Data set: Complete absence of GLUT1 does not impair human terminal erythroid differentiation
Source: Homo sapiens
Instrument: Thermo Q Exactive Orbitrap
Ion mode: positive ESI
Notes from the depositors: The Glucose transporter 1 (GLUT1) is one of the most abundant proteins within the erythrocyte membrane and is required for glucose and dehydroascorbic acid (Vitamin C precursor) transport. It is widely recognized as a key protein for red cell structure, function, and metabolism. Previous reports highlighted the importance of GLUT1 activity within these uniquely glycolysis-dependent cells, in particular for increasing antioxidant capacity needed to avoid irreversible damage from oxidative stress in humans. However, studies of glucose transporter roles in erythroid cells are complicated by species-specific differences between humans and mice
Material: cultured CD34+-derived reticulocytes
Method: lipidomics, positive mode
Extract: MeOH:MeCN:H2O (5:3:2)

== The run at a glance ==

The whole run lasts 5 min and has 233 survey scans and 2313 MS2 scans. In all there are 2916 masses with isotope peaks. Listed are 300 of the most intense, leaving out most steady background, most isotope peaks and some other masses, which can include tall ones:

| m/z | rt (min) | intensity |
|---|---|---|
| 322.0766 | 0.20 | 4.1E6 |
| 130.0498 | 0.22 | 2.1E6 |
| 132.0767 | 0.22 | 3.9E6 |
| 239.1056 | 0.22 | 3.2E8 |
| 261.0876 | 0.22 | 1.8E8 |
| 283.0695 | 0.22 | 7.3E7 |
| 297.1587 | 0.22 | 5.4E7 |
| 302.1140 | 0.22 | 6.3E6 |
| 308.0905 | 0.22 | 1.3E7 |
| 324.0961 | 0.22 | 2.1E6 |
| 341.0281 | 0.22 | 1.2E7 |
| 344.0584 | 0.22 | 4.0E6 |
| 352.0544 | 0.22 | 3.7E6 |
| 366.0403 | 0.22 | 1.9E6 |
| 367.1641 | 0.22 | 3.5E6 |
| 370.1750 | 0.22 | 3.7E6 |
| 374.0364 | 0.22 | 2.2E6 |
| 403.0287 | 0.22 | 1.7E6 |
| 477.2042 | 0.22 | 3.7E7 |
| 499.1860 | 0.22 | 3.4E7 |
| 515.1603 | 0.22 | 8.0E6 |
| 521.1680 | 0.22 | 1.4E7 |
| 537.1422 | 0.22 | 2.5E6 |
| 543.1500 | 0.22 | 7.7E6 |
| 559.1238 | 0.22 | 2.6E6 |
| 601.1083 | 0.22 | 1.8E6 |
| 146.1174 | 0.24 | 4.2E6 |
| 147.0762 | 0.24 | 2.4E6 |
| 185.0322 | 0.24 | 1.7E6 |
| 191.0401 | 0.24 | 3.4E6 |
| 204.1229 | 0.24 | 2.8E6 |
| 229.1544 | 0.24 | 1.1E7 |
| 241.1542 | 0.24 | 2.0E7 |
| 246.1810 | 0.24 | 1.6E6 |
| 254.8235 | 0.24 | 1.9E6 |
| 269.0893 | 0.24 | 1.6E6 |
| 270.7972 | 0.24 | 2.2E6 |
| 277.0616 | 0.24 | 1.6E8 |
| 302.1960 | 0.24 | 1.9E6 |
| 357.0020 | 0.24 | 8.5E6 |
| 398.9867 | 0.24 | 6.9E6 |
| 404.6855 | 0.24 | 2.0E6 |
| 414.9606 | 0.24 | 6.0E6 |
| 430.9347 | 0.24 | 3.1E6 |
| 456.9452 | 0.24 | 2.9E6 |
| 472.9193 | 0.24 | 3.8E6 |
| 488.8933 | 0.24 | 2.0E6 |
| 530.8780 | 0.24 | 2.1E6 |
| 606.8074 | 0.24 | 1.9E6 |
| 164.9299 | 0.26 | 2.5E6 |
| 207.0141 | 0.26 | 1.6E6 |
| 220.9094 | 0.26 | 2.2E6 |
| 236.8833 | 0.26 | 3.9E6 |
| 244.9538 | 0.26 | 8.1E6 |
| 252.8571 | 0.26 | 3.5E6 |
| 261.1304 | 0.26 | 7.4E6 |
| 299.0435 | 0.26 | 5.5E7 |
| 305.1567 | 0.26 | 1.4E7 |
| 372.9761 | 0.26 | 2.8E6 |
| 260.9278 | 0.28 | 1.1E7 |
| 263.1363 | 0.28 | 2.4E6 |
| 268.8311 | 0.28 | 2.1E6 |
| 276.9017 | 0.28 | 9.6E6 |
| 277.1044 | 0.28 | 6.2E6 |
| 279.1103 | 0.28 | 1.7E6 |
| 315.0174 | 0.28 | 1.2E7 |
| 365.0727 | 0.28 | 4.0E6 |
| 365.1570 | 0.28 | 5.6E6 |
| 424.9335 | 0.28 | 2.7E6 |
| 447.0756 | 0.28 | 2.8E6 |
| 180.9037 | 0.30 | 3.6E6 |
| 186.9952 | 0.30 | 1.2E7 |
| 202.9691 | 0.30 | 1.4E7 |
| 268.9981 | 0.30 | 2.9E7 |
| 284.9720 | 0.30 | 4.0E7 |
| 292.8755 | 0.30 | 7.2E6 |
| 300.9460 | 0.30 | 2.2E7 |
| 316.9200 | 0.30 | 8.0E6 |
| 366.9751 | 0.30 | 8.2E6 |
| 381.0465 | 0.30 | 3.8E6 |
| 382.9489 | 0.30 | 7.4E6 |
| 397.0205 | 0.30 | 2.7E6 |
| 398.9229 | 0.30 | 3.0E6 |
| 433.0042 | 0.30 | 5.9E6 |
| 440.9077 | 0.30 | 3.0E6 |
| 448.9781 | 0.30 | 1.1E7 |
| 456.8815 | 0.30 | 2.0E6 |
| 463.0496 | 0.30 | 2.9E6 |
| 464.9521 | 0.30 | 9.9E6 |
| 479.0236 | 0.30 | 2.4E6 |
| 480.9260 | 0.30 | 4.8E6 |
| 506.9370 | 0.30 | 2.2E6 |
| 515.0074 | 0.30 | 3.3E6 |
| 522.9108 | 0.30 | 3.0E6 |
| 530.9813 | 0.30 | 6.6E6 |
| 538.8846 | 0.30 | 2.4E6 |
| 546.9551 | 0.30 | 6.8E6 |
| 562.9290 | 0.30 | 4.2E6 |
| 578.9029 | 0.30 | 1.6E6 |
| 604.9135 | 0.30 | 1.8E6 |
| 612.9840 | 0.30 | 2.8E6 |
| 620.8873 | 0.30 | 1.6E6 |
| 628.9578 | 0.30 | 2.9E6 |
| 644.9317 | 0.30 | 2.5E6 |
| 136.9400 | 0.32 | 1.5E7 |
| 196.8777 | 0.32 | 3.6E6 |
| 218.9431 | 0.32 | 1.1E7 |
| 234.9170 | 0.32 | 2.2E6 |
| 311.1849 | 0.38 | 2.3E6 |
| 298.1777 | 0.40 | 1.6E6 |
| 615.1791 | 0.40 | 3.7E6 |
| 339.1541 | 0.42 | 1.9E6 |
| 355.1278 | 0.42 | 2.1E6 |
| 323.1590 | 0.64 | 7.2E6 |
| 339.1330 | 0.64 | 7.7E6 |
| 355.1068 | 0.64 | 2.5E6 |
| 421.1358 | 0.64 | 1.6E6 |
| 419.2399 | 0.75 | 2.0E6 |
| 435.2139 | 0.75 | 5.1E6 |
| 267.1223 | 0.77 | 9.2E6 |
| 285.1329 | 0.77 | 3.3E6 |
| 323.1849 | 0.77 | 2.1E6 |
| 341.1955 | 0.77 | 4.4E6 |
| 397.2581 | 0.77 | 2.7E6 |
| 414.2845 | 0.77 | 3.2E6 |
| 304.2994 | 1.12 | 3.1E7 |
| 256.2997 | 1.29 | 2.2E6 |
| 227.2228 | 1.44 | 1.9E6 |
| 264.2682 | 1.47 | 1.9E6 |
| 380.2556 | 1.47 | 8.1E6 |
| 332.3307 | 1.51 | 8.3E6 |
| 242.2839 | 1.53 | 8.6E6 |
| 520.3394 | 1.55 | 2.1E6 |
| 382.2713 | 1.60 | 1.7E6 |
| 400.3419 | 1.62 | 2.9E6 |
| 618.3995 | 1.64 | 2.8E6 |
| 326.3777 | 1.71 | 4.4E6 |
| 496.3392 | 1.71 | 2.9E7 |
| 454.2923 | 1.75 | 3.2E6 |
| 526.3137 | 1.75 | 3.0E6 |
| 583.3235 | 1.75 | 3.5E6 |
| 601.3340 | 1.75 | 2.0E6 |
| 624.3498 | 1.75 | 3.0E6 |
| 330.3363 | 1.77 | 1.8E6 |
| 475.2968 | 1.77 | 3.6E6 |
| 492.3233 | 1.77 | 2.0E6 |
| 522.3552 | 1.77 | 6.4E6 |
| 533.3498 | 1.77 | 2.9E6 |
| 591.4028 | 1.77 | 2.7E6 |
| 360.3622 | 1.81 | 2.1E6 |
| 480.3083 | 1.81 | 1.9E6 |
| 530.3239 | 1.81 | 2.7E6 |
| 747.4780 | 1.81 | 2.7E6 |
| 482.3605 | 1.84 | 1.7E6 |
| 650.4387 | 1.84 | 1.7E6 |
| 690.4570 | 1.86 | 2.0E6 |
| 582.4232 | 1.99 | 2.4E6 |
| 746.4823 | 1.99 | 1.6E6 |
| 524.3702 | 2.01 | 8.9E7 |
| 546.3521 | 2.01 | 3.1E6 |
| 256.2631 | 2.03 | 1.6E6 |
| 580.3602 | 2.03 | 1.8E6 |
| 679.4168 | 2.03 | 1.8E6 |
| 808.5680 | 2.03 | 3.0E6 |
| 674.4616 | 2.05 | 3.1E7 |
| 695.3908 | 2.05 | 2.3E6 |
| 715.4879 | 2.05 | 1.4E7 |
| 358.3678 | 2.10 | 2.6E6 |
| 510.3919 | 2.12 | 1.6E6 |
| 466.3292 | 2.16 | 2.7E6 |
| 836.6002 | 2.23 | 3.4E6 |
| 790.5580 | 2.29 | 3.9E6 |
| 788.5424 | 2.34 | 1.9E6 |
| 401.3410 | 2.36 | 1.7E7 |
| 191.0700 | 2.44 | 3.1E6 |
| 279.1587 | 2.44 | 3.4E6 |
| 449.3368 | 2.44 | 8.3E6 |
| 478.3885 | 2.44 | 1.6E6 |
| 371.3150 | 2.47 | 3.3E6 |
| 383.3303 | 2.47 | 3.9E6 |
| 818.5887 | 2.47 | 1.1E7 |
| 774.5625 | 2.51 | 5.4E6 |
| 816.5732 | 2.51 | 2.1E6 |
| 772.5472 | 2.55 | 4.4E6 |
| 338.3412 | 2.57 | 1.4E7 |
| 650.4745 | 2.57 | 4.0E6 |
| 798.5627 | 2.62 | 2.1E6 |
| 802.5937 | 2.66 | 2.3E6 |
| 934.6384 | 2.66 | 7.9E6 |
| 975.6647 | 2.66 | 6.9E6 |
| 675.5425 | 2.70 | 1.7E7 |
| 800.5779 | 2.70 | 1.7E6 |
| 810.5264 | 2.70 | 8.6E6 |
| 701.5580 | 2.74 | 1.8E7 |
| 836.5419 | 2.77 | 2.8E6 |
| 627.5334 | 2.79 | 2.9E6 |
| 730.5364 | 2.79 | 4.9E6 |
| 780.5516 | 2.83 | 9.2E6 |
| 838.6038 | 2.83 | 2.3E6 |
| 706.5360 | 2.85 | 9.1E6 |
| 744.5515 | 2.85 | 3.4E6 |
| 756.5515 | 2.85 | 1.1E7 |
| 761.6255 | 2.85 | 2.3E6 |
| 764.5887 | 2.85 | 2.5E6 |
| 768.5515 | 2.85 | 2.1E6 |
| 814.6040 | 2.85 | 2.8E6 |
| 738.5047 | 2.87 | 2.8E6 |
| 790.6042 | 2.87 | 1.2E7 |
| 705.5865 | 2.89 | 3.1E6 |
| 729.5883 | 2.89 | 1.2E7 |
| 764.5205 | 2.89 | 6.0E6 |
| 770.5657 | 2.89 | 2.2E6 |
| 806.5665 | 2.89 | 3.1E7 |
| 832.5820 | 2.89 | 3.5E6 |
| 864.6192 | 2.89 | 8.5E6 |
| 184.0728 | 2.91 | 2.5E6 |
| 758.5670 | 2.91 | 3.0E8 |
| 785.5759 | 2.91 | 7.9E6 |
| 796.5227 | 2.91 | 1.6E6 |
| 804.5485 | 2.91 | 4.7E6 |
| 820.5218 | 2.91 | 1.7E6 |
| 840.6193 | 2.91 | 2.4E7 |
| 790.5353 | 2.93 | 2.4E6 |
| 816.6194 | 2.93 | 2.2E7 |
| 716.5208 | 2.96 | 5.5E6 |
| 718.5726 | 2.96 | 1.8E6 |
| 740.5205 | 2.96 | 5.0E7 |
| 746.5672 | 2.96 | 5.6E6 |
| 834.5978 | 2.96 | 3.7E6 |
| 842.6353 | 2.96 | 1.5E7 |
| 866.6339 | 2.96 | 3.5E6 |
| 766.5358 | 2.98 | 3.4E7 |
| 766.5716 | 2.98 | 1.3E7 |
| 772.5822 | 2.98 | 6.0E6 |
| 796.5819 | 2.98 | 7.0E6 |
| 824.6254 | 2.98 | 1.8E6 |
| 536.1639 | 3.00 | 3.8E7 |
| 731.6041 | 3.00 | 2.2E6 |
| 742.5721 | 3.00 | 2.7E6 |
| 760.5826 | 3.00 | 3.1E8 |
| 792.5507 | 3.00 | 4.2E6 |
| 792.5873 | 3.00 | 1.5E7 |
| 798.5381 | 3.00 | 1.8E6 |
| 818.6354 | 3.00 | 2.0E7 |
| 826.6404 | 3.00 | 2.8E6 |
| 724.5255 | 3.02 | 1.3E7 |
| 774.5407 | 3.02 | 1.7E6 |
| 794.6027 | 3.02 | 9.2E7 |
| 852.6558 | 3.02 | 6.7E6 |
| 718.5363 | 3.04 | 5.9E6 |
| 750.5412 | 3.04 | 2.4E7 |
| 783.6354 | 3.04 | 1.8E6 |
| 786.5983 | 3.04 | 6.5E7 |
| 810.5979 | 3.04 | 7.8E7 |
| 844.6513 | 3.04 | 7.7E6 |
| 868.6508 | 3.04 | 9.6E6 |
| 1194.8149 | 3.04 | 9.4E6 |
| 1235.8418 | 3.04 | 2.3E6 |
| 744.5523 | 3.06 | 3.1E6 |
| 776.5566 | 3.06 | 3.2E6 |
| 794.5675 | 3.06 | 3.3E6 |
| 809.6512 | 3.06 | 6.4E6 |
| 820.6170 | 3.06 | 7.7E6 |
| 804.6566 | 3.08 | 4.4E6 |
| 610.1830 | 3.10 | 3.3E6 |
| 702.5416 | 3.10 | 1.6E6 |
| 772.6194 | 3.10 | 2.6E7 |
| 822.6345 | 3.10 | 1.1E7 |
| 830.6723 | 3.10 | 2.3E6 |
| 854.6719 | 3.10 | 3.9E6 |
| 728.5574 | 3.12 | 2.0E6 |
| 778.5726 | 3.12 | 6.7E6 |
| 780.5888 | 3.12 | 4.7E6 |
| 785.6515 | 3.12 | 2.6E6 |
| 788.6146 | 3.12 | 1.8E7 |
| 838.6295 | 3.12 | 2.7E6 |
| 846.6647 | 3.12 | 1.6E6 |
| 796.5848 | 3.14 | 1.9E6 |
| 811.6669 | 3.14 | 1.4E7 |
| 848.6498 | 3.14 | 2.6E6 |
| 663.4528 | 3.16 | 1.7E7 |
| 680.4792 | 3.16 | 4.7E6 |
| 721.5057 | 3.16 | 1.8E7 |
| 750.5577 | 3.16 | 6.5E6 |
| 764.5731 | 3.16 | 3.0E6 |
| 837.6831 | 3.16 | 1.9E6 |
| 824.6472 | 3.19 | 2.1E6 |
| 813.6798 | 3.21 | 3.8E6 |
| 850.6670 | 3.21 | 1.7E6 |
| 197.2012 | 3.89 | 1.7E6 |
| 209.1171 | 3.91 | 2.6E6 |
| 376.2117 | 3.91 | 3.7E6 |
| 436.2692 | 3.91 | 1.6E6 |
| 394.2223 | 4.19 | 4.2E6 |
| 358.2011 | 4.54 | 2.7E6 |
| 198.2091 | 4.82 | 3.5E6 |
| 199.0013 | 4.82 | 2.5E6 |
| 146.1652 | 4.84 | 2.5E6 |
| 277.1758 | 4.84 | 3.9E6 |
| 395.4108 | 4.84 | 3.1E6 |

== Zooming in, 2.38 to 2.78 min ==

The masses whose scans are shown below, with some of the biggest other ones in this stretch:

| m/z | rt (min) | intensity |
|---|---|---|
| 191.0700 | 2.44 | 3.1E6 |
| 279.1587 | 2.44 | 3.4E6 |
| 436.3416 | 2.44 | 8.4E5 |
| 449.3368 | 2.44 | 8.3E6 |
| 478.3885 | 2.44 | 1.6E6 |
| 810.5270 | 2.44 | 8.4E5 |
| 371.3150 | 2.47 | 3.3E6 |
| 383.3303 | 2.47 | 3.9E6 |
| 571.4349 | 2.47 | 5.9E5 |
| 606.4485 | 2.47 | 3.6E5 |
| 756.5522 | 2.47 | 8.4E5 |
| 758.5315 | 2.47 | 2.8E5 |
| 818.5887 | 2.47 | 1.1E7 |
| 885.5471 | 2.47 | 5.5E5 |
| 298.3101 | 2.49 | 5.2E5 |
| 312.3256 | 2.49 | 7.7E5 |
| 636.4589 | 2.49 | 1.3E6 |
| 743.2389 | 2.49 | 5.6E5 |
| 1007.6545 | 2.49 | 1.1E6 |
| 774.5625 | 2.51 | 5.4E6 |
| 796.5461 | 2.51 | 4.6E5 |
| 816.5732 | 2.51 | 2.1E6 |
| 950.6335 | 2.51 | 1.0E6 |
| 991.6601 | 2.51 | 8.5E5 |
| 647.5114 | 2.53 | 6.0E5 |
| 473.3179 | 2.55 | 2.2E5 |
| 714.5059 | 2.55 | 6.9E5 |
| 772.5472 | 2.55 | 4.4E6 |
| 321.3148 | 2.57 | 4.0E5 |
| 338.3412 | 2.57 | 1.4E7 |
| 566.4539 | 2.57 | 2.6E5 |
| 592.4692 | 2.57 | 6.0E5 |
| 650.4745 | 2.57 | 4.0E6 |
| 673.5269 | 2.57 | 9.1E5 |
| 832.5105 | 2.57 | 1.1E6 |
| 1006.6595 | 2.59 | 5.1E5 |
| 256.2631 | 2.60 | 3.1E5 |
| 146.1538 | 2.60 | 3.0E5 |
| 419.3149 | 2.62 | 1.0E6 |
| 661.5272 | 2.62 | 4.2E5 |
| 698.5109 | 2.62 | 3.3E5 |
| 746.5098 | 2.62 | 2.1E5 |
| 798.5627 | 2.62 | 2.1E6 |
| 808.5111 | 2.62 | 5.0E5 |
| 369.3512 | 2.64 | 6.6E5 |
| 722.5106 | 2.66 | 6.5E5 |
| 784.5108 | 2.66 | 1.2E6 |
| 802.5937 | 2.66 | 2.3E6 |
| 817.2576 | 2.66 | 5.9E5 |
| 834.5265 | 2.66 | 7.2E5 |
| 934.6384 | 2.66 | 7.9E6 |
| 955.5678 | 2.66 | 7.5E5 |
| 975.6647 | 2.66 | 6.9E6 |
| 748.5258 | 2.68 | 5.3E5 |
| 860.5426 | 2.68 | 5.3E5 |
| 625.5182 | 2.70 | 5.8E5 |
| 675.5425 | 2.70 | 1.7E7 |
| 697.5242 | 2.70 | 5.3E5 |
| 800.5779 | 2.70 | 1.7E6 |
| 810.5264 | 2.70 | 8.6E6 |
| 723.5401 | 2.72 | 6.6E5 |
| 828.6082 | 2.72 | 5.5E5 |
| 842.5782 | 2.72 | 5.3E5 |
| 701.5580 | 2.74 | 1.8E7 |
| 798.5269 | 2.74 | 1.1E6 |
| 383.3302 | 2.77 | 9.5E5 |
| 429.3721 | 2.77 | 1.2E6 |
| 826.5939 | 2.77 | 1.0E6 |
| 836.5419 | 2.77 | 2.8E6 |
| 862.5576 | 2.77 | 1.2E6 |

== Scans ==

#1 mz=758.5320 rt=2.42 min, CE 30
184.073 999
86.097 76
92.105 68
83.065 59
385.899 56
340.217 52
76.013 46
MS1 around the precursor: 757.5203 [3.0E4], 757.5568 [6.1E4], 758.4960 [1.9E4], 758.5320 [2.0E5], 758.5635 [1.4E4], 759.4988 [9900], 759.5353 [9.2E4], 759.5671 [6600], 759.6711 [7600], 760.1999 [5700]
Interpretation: Best ion formula, uncertain: C41H77NO9P+.
Peak formulas, by exact mass: 86.097 C5H12N+; 184.073 C5H15NO4P+

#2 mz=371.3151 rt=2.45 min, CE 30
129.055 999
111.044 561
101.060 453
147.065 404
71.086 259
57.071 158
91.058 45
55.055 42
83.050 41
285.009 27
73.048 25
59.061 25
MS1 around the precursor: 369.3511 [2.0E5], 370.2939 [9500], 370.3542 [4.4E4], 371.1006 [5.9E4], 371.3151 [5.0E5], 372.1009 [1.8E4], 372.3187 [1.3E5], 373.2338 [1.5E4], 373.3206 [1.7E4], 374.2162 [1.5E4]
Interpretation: [M+H]+, C22H42O4, CCCCC(CC)COC(=O)CCCCC(=O)OCC(CC)CCCC, Di(2-ethylhexyl) adipate [level 2] A positional isomer or stereoisomer could give the same spectrum. Class: Lipids and lipid-like molecules / Fatty Acyls.
Peak formulas, by exact mass: 55.055 C4H7+; 57.071 C4H9+ (piece *CCCC); 71.086 C5H11+; 83.050 C5H7O+; 101.060 C5H9O2+; 111.044 C6H7O2+; 129.055 C6H9O3+; 147.065 C6H11O4+

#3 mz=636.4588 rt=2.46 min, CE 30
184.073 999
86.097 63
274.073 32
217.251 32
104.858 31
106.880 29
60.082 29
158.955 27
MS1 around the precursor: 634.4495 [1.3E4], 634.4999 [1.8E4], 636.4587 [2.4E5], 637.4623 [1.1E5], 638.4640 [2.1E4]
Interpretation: PC 25:0, C33H66NO8P, [M+H]+; phosphatidylcholine by its class-specific fragments.
Peak formulas, by exact mass: 86.097 C5H12N+; 184.073 C5H15NO4P+

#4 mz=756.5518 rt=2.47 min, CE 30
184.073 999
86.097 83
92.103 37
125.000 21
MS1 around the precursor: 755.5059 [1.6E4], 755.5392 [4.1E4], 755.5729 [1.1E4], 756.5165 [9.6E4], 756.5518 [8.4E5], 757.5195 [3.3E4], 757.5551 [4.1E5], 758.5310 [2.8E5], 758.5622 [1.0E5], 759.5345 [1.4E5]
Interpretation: Fragments are those of a phosphatidylcholine. Mass fits PC 34:3, C42H78NO8P, as [M+H]+.
Peak formulas, by exact mass: 86.097 C5H12N+; 184.073 C5H15NO4P+

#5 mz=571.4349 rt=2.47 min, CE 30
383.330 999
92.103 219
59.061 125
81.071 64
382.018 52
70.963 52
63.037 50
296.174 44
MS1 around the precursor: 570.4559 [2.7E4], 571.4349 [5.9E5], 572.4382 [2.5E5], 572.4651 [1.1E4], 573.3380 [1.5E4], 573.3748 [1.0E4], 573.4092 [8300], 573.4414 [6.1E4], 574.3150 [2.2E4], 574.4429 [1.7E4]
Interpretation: Not annotated.

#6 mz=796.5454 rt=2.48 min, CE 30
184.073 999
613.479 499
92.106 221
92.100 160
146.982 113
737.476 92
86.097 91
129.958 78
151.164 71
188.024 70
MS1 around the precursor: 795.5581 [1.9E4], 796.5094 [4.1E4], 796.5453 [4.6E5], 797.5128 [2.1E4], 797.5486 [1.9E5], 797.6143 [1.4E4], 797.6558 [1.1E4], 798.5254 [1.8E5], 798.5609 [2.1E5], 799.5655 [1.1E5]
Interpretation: Best ion formula, uncertain: C42H80NNaO9P+. Class: Glycerophospholipids. Another ion of the same compound would help confirm this.
Peak formulas, by exact mass: 86.097 C5H12N+; 146.982 C2H5NaO4P+; 613.479 C37H66NaO5+; 737.476 C39H71NaO9P+ (C3H9N lost)

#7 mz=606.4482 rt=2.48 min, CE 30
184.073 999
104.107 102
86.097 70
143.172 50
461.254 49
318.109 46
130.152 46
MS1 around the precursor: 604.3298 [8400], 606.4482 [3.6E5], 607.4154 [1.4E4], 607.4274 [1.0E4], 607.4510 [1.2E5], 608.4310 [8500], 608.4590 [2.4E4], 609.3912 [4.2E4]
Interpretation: Fragments are those of a lysophosphatidylcholine. Mass fits LPC 24:1, C32H64NO7P, as [M+H]+.
Peak formulas, by exact mass: 86.097 C5H12N+; 104.107 C5H14NO+; 184.073 C5H15NO4P+

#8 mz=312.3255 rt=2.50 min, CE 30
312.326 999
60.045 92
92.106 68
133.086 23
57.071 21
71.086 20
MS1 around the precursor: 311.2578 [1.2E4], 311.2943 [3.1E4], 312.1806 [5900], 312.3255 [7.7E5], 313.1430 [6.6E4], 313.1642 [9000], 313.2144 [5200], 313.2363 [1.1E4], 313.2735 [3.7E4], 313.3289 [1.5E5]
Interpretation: The ion is C20H42NO+.
Peak formulas, by exact mass: 57.071 C4H9+; 60.045 C2H6NO+; 71.086 C5H11+; 312.326 precursor
Chance of each structure for C20H41NO [M+H]+: N-octadecan-2-ylacetamide, CCCCCCCCCCCCCCCCC(C)NC(C)=O (14%); N-octadecylacetamide, CCCCCCCCCCCCCCCCCCNC(C)=O (9%); N-methyl-N-octadecan-4-ylformamide, CCCCCCCCCCCCCCC(CCC)N(C)C=O (4%); other (73%)

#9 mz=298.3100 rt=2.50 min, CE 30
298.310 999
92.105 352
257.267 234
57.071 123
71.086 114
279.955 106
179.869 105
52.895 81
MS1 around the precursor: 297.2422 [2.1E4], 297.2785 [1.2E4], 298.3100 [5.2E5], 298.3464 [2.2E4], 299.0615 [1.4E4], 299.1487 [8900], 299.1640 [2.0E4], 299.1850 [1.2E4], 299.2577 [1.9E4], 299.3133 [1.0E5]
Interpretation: The ion is C19H40NO+. This scan alone may not settle the call.

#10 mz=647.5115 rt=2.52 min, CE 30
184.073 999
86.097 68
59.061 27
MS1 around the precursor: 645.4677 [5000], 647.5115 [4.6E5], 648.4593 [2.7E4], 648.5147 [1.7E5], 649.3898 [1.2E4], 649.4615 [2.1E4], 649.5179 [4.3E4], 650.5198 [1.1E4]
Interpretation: Level 3: SM 30:1;O2 | C35H71N2O6P | [M+H]+. Sum composition; the individual chains are not resolved.
Peak formulas, by exact mass: 86.097 C5H12N+; 184.073 C5H15NO4P+

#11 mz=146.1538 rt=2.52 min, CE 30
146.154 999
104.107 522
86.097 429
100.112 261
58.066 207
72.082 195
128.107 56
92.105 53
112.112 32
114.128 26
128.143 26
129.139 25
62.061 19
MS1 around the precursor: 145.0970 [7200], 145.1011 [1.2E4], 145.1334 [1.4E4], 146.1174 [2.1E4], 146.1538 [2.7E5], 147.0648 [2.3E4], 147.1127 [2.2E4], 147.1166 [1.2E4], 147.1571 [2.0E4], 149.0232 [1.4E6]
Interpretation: Ion C8H20NO+, likely [M+H]+ of C8H19NO; structure open. Class: Organonitrogen compounds.
Peak formulas, by exact mass: 58.066 C3H8N+ (C5H12O lost); 72.082 C4H10N+ (C4H10O lost); 86.097 C5H12N+ (C3H8O lost); 100.112 C6H14N+ (C2H6O lost); 104.107 C5H14NO+ (C3H6 lost); 112.112 C7H14N+; 114.128 C7H16N+ (CH4O lost); 128.143 C8H18N+ (H2O lost); 146.154 precursor
Chance of each structure for C8H19NO [M+H]+: N-ethyl-N-propylpropan-1-amine oxide, CCC[N+]([O-])(CC)CCC (31%); CCCC[N+](C)([O-])CCC (in silico) (6%); other (63%)

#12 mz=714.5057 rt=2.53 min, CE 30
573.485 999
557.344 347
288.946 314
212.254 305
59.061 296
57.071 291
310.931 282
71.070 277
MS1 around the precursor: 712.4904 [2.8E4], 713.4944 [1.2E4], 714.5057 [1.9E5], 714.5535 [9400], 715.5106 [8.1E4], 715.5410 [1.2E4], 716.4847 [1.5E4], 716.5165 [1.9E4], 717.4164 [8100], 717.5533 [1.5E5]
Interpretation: PE 34:3, C39H72NO8P, [M+H]+; phosphatidylethanolamine by its class-specific fragments. Sum composition; the individual chains are not resolved.
Peak formulas, by exact mass: 57.071 C4H9+

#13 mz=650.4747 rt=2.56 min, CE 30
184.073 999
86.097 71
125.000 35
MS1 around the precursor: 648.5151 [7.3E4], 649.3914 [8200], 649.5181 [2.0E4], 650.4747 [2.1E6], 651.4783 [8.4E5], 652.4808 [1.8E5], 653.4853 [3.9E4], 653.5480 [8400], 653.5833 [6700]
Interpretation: The ion is C34H69NO8P+. Class: Glycerophospholipids.
Peak formulas, by exact mass: 86.097 C5H12N+; 184.073 C5H15NO4P+

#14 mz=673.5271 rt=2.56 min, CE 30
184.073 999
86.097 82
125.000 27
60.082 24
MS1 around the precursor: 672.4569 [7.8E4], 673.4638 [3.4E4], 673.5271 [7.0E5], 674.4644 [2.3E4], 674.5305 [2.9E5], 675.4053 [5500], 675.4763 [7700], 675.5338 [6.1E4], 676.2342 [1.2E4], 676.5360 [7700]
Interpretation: [M+H]+ of SM 32:2;O2, C37H73N2O6P (rule-based lipid annotation). Only the total of carbons and double bonds is known.
Peak formulas, by exact mass: 86.097 C5H12N+; 184.073 C5H15NO4P+

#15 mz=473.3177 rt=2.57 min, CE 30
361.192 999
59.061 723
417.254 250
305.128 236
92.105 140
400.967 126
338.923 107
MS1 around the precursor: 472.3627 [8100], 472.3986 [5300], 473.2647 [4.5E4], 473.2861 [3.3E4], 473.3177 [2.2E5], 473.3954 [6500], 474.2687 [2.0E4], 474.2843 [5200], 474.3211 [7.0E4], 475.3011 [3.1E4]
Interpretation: Ranked ion formulas (unconfirmed): C31H41N2O2+ 0.09.

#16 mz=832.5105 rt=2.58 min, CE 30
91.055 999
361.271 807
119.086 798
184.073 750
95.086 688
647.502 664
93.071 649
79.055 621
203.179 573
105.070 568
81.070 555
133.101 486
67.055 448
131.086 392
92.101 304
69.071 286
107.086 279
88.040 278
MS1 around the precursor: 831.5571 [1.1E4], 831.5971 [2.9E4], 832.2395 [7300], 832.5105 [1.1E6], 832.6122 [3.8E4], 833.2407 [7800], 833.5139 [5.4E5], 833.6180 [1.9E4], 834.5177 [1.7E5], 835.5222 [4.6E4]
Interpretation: PS 40:8, C46H74NO10P, [M+H]+; phosphatidylserine by its class-specific fragments.
Peak formulas, by exact mass: 67.055 C5H7+; 69.071 C5H9+; 79.055 C6H7+; 81.070 C6H9+; 88.040 C3H6NO2+; 91.055 C7H7+; 93.071 C7H9+; 95.086 C7H11+; 105.070 C8H9+; 107.086 C8H11+; 119.086 C9H11+; 131.086 C10H11+; 133.101 C10H13+; 203.179 C15H23+

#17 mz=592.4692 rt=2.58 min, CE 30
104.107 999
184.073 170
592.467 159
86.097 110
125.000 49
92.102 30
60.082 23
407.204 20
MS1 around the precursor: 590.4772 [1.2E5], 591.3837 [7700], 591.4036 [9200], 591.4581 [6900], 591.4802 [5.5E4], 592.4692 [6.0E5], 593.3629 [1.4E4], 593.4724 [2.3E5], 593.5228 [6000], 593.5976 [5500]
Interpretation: Lipid LPC O-24:1 (C32H66NO6P, [M+H]+); chains and positions are not fixed.
Peak formulas, by exact mass: 86.097 C5H12N+; 104.107 C5H14NO+; 125.000 C2H6O4P+; 184.073 C5H15NO4P+; 592.467 precursor

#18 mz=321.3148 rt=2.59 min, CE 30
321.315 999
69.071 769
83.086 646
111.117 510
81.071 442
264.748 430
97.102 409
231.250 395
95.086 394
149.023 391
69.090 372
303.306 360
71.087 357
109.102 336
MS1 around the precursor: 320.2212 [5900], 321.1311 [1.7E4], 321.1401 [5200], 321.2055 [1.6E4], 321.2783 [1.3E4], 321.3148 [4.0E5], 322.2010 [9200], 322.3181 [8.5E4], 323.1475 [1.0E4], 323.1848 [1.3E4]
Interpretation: The ion is C22H41O+.
Peak formulas, by exact mass: 69.071 C5H9+; 71.087 C5H11+; 81.071 C6H9+; 83.086 C6H11+; 95.086 C7H11+; 97.102 C7H13+; 109.102 C8H13+; 111.117 C8H15+; 303.306 C22H39+ (H2O lost); 321.315 precursor

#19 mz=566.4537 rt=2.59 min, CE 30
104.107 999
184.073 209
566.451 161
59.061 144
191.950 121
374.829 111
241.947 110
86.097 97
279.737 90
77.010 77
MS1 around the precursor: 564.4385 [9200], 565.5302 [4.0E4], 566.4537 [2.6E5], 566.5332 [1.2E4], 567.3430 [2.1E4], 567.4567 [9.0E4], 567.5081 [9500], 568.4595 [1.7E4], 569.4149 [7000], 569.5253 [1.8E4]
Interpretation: Unknown.

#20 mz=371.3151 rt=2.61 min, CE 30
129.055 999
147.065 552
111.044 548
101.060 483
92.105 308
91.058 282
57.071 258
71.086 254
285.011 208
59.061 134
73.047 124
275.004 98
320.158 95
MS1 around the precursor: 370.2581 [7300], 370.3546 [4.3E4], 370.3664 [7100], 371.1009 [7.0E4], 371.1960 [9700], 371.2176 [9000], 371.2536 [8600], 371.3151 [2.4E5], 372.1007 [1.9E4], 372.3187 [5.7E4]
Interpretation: [M+H]+ of C22H42O4. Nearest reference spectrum Di(2-ethylhexyl) adipate, CCCCC(CC)COC(=O)CCCCC(=O)OCC(CC)CCCC; the fit is partial, so an isomer is as likely. Belongs to Lipids and lipid-like molecules > Fatty Acyls.
Peak formulas, by exact mass: 57.071 C4H9+; 71.086 C5H11+; 101.060 C5H9O2+; 111.044 C6H7O2+; 129.055 C6H9O3+; 147.065 C6H11O4+

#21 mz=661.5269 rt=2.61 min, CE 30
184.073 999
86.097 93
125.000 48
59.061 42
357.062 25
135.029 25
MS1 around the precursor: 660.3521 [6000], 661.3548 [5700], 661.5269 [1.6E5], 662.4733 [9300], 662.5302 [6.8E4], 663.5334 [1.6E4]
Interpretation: SM 31:1;O2, C36H73N2O6P, [M+H]+; sphingomyelin by its class-specific fragments. Sum composition; the individual chains are not resolved.
Peak formulas, by exact mass: 59.061 C2H7N2+; 86.097 C5H12N+; 125.000 C2H6O4P+; 184.073 C5H15NO4P+

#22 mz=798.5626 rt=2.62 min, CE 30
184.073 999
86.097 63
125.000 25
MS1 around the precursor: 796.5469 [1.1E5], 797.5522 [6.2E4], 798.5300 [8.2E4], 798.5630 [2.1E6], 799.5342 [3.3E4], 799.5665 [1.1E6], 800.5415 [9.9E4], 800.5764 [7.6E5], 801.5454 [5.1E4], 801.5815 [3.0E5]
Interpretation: Lipid PC 36:4;O (C44H80NO9P, [M+H]+); chains and positions are not fixed.
Peak formulas, by exact mass: 86.097 C5H12N+; 184.073 C5H15NO4P+

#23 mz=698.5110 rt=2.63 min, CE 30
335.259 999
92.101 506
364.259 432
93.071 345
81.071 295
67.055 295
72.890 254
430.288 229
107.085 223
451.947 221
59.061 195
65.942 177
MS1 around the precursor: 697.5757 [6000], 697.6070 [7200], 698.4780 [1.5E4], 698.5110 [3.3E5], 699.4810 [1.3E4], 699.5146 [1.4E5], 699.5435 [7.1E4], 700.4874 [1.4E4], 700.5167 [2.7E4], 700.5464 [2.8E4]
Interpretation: The ion is C39H73NO7P+. Class: Glycerophospholipids.
Peak formulas, by exact mass: 67.055 C5H7+; 81.071 C6H9+; 93.071 C7H9+; 107.085 C8H11+; 335.259 C21H35O3+

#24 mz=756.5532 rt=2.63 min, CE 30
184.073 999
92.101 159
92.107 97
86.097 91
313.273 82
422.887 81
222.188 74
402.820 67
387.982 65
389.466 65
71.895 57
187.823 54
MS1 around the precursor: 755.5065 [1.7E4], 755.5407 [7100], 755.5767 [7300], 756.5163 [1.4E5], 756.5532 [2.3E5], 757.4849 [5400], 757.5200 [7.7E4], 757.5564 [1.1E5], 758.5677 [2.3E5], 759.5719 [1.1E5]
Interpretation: [M+H]+ of PC 34:3, C42H78NO8P (rule-based lipid annotation).
Peak formulas, by exact mass: 86.097 C5H12N+; 184.073 C5H15NO4P+; 313.273 C19H37O3+

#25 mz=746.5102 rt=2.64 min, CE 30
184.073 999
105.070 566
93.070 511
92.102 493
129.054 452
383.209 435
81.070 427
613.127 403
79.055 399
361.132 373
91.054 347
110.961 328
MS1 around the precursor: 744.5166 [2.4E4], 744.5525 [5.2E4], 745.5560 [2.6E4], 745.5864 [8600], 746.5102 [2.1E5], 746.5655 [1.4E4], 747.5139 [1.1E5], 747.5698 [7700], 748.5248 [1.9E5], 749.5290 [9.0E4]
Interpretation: Best ion formula, uncertain: C43H73NO7P+. Another ion of the same compound would help confirm this.
Peak formulas, by exact mass: 79.055 C6H7+; 81.070 C6H9+; 91.054 C7H7+; 93.070 C7H9+; 105.070 C8H9+; 129.054 C6H9O3+; 184.073 C5H15NO4P+

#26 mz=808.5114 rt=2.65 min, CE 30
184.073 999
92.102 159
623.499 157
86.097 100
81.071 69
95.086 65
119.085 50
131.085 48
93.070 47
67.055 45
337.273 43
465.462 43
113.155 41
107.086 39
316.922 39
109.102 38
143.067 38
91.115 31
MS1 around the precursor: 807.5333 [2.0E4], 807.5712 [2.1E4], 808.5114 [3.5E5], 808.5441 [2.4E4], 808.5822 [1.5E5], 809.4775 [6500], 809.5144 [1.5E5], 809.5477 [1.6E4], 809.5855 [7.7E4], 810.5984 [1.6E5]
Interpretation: Ion C44H75NO10P+, likely [M+H]+ of C44H74NO10P; structure open. Class: Glycerophospholipids.
Peak formulas, by exact mass: 67.055 C5H7+; 81.071 C6H9+; 86.097 C5H12N+; 93.070 C7H9+; 95.086 C7H11+; 119.085 C9H11+; 131.085 C10H11+; 184.073 C5H15NO4P+

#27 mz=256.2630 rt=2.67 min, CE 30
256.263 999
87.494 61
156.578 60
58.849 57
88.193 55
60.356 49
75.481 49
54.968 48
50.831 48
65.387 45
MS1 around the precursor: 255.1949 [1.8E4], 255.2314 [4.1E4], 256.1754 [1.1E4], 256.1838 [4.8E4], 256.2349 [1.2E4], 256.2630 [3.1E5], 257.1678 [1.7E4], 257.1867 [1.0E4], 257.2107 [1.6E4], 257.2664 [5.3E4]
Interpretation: The ion is C16H34NO+. This scan alone may not settle the call.

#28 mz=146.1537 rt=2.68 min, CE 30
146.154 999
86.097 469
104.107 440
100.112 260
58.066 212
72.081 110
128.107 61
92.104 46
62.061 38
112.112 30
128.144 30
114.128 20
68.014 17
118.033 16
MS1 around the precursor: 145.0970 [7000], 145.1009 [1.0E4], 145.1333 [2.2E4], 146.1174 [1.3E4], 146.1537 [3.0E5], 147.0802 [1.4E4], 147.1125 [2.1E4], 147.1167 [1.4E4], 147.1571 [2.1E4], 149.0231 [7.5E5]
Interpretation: Ion C8H20NO+, likely [M+H]+ of C8H19NO; structure open. Class: Organonitrogen compounds.
Peak formulas, by exact mass: 58.066 C3H8N+ (C5H12O lost); 62.061 C2H8NO+ (C6H12 lost); 72.081 C4H10N+ (C4H10O lost); 86.097 C5H12N+ (C3H8O lost); 100.112 C6H14N+ (C2H6O lost); 104.107 C5H14NO+ (C3H6 lost); 112.112 C7H14N+; 114.128 C7H16N+ (CH4O lost); 128.144 C8H18N+ (H2O lost); 146.154 precursor
Chance of each structure for C8H19NO [M+H]+: N-ethyl-N-propylpropan-1-amine oxide, CCC[N+]([O-])(CC)CCC (31%); CCCC[N+](C)([O-])CCC (in silico) (6%); other (63%)

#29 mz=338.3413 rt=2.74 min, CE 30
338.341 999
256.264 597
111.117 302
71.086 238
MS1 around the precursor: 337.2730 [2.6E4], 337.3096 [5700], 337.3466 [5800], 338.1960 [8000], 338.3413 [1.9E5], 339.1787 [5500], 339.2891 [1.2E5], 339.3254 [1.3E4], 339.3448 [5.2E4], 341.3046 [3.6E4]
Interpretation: The ion is C22H44NO+.
Peak formulas, by exact mass: 71.086 C5H11+; 111.117 C8H15+; 256.264 C16H34NO+ (C6H10 lost); 338.341 precursor
Chance of each structure for C22H43NO [M+H]+: N-cyclohexylhexadecanamide, CCCCCCCCCCCCCCCC(=O)NC1CCCCC1 (37%); other (63%)

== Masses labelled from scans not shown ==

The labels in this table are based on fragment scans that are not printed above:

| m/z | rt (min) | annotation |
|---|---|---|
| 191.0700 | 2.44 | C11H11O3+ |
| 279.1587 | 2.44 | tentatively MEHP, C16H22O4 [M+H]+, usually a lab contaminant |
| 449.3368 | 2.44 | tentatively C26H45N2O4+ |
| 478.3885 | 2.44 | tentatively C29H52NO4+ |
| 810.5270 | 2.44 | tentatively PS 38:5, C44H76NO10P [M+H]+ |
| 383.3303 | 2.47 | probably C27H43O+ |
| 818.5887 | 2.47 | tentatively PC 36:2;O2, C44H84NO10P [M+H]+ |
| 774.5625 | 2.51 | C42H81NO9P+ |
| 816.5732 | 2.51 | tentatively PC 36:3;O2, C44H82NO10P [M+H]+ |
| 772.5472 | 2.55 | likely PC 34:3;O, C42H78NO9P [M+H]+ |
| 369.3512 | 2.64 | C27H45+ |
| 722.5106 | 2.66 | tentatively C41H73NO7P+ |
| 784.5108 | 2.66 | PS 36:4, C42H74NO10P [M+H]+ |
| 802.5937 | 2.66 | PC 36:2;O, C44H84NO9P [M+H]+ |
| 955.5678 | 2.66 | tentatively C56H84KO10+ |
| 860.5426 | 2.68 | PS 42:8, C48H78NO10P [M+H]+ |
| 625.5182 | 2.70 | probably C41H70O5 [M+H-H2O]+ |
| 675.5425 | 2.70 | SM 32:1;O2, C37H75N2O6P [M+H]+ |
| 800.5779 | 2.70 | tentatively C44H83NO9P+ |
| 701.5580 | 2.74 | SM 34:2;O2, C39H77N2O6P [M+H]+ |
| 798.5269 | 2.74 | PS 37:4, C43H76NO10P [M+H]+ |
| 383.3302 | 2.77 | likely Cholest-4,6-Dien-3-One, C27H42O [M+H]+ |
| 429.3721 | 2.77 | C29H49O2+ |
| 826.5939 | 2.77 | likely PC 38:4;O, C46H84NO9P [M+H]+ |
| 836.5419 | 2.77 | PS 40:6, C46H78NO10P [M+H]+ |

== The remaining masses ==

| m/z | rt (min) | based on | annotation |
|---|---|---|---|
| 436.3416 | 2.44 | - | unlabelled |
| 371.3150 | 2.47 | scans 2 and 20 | putatively Di(2-ethylhexyl) adipate, C22H42O4 [M+H]+, usually a lab contaminant |
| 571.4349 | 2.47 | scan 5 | unlabelled |
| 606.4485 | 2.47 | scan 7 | LPC 24:1, C32H64NO7P [M+H]+ |
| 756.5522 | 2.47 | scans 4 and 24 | PC 34:3, C42H78NO8P [M+H]+ |
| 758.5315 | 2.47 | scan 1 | tentatively C41H77NO9P+ |
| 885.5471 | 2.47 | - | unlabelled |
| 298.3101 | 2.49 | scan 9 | probably C19H40NO+ |
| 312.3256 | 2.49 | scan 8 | C20H42NO+ |
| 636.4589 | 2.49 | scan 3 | PC 25:0, C33H66NO8P [M+H]+ |
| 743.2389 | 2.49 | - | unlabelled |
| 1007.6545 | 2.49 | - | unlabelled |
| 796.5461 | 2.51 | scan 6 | tentatively C42H80NNaO9P+ |
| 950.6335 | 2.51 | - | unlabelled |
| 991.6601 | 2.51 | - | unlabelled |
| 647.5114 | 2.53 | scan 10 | SM 30:1;O2, C35H71N2O6P [M+H]+ |
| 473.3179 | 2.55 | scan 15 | unlabelled |
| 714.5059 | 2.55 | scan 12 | PE 34:3, C39H72NO8P [M+H]+ |
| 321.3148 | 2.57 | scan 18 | C22H41O+ |
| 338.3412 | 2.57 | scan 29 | C22H44NO+ |
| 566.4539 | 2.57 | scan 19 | unlabelled |
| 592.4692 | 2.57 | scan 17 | LPC O-24:1, C32H66NO6P [M+H]+ |
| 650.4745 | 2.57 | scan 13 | C34H69NO8P+ |
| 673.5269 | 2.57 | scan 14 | SM 32:2;O2, C37H73N2O6P [M+H]+ |
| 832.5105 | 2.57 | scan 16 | PS 40:8, C46H74NO10P [M+H]+ |
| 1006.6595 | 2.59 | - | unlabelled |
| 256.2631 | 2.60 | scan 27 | probably C16H34NO+ |
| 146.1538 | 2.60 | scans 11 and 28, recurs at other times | probably C8H19NO [M+H]+ (perhaps background, or a peak's tail) |
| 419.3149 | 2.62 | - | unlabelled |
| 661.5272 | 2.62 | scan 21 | SM 31:1;O2, C36H73N2O6P [M+H]+ |
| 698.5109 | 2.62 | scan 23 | C39H73NO7P+ |
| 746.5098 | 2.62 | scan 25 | tentatively C43H73NO7P+ |
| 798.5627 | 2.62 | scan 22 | PC 36:4;O, C44H80NO9P [M+H]+ |
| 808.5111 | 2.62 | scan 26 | probably C44H74NO10P [M+H]+ |
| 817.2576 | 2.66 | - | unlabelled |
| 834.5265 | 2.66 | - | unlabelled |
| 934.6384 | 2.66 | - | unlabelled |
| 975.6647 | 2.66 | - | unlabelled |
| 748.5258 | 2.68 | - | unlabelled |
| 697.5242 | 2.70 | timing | probably [M+Na]+ of the molecule that gives 675.5425 (SM 32:1;O2) |
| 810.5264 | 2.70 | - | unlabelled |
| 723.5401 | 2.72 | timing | probably [M+Na]+ of the molecule that gives 701.5580 (SM 34:2;O2) |
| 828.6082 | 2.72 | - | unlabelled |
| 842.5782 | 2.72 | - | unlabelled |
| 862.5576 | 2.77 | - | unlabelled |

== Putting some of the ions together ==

- At 2.70 min, 2 masses probably come from one molecule, SM 32:1;O2 (C37H75N2O6P): 675.5425 [M+H]+ and 697.5242 [M+Na]+.
- At 2.74 min, 2 masses probably come from one molecule, SM 34:2;O2 (C39H77N2O6P): 701.5580 [M+H]+ and 723.5401 [M+Na]+.